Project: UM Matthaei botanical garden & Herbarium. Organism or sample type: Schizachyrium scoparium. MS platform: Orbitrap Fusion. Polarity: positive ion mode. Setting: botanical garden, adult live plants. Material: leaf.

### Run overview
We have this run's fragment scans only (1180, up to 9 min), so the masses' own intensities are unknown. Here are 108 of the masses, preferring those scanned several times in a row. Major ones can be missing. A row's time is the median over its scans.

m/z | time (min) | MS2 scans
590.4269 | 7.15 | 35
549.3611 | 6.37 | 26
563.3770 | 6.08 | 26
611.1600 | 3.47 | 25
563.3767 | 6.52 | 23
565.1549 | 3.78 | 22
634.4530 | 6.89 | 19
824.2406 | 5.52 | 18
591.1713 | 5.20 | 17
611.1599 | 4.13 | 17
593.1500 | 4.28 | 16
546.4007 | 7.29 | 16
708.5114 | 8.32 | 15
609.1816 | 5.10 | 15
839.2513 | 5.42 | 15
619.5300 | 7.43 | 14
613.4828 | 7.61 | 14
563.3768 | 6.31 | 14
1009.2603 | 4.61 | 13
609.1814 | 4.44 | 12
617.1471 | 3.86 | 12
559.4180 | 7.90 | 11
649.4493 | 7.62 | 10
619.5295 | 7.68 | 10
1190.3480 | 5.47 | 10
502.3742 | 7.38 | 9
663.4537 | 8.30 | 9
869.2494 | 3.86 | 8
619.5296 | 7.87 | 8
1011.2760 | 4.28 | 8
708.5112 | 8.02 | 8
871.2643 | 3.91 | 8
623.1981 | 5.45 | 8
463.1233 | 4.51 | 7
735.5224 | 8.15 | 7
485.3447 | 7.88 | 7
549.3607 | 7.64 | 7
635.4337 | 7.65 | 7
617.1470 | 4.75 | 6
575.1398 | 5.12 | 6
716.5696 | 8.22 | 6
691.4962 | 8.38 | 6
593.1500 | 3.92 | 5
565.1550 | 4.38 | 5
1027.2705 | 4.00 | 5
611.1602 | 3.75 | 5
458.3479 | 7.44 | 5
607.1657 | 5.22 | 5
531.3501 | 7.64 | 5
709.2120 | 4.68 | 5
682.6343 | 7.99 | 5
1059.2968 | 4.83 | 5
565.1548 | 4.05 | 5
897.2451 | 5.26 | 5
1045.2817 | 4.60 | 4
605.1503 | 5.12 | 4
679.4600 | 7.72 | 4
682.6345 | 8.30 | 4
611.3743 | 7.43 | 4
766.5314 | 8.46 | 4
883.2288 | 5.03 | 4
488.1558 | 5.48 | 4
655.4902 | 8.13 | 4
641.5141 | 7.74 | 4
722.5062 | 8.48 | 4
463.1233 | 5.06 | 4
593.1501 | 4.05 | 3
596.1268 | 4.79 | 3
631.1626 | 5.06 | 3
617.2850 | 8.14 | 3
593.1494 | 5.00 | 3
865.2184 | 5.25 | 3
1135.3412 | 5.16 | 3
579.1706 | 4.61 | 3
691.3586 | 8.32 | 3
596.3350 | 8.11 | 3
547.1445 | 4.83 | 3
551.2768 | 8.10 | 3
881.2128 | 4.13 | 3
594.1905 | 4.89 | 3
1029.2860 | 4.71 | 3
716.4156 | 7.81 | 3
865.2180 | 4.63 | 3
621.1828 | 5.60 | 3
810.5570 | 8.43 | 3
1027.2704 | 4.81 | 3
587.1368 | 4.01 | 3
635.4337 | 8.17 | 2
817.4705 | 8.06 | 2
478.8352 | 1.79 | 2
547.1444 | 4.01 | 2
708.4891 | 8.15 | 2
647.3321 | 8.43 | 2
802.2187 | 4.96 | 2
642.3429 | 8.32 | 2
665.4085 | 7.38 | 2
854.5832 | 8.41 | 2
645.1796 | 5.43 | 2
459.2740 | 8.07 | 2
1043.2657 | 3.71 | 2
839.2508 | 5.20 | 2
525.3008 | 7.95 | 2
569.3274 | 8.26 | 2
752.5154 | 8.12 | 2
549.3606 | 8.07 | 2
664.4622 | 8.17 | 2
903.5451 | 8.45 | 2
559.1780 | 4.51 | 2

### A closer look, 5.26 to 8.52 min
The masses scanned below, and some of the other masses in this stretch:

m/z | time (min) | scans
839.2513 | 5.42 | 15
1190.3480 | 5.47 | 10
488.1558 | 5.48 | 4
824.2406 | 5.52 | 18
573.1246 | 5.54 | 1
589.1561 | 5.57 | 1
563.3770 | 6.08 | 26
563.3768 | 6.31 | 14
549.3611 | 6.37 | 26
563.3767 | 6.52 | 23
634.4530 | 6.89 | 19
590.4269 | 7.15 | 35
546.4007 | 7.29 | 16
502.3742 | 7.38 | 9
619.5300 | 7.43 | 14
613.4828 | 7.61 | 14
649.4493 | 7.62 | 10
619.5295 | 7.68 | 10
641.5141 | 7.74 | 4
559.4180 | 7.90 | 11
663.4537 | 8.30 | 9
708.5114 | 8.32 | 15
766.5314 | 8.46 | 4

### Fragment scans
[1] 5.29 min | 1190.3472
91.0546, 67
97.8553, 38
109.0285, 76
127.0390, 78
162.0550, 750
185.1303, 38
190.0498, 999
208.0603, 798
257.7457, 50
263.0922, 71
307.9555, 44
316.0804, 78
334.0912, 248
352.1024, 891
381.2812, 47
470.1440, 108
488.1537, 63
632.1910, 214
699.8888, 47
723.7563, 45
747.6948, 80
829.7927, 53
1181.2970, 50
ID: Small ions: 109.0285 C6H5O2+, 91.0546 C7H7+.

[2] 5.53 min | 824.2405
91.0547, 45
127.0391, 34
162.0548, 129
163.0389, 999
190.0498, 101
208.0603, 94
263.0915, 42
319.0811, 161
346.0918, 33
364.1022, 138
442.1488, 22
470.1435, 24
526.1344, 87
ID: Likely formula C40H41NO18 ([M+H]+, ion C40H42NO18+).

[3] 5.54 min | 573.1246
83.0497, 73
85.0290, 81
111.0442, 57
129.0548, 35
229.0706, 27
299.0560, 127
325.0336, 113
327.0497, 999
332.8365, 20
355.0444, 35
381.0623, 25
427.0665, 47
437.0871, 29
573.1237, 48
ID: Assigned product ions: 327.0497 C17H11O7+, 325.0336 C17H9O7+, 299.0560 C16H11O6+, 85.0290 C4H5O2+. Best ion formula, uncertain: C27H25O14+.

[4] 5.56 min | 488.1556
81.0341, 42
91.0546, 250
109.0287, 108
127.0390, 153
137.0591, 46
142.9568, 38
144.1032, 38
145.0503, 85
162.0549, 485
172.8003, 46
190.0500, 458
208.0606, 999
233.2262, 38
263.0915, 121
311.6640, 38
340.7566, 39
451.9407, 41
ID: Assigned product ions: 208.0606 C10H10NO4+, 162.0549 C9H8NO2+. Likely formula C24H25NO10 ([M+H]+, ion C24H26NO10+).

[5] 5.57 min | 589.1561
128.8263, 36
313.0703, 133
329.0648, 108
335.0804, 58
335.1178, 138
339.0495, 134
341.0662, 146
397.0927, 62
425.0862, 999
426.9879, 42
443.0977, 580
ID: Likely formula C28H28O14 ([M+H]+, ion C28H29O14+).

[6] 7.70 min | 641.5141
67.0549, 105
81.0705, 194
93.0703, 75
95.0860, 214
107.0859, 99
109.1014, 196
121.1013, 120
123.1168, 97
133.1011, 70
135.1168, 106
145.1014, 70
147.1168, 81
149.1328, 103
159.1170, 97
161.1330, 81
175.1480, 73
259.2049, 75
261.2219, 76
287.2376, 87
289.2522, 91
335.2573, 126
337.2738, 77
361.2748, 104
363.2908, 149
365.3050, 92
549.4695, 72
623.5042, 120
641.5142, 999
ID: Assigned ions: 109.1014 C8H13+, 95.0860 C7H11+. Best ion formula, uncertain: C41H69O5+.

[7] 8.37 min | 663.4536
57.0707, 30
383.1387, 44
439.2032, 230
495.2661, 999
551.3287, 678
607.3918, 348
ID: Tris(2,4-di-tert-butylphenyl)phosphate, C42H63O4P, [M+H]+, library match (level 2). SMILES CC(C)(C)c1ccc(OP(=O)(Oc2ccc(C(C)(C)C)cc2C(C)(C)C)Oc2ccc(C(C)(C)C)cc2C(C)(C)C)c(C(C)(C)C)c1

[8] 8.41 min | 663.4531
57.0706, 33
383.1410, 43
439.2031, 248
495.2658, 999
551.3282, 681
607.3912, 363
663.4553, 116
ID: Neutral losses: C4H8 (butene) to 607.3912. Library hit: Tris(2,4-di-tert-butylphenyl)phosphate; C42H63O4P; [M+H]+; CC(C)(C)c1ccc(OP(=O)(Oc2ccc(C(C)(C)C)cc2C(C)(C)C)Oc2ccc(C(C)(C)C)cc2C(C)(C)C)c(C(C)(C)C)c1.

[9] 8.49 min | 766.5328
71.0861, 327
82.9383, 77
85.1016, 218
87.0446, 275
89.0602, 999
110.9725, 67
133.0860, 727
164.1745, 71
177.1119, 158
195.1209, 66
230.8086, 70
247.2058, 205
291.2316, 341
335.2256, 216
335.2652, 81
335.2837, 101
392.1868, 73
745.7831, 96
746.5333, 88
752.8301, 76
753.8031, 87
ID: Assigned product ions: 291.2316 C19H31O2+, 133.0860 C6H13O3+, 89.0602 C4H9O2+. The ion is C39H76NO13+.

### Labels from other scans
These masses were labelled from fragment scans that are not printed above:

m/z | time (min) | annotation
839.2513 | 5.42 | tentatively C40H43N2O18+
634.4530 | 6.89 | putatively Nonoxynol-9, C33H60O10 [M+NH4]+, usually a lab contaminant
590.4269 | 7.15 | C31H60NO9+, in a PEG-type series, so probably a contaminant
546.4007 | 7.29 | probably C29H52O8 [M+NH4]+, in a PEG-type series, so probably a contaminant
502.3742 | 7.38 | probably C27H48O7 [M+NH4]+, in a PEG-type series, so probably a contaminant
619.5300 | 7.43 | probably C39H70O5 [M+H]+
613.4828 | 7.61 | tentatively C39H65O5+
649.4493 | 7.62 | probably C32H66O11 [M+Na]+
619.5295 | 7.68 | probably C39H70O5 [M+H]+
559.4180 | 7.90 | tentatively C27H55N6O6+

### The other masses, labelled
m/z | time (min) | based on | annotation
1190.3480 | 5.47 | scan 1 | unknown
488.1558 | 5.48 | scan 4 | probably C24H25NO10 [M+H]+
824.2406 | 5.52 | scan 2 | probably C40H41NO18 [M+H]+
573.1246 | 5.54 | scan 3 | tentatively C27H25O14+
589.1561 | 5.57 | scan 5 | probably C28H28O14 [M+H]+
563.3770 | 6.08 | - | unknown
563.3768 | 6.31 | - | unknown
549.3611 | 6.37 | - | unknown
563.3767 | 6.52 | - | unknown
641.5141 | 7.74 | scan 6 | tentatively C41H69O5+
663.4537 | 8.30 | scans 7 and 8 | putatively Tris(2,4-di-tert-butylphenyl)phosphate, C42H63O4P [M+H]+, usually a lab contaminant
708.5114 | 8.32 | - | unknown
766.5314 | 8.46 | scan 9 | C39H76NO13+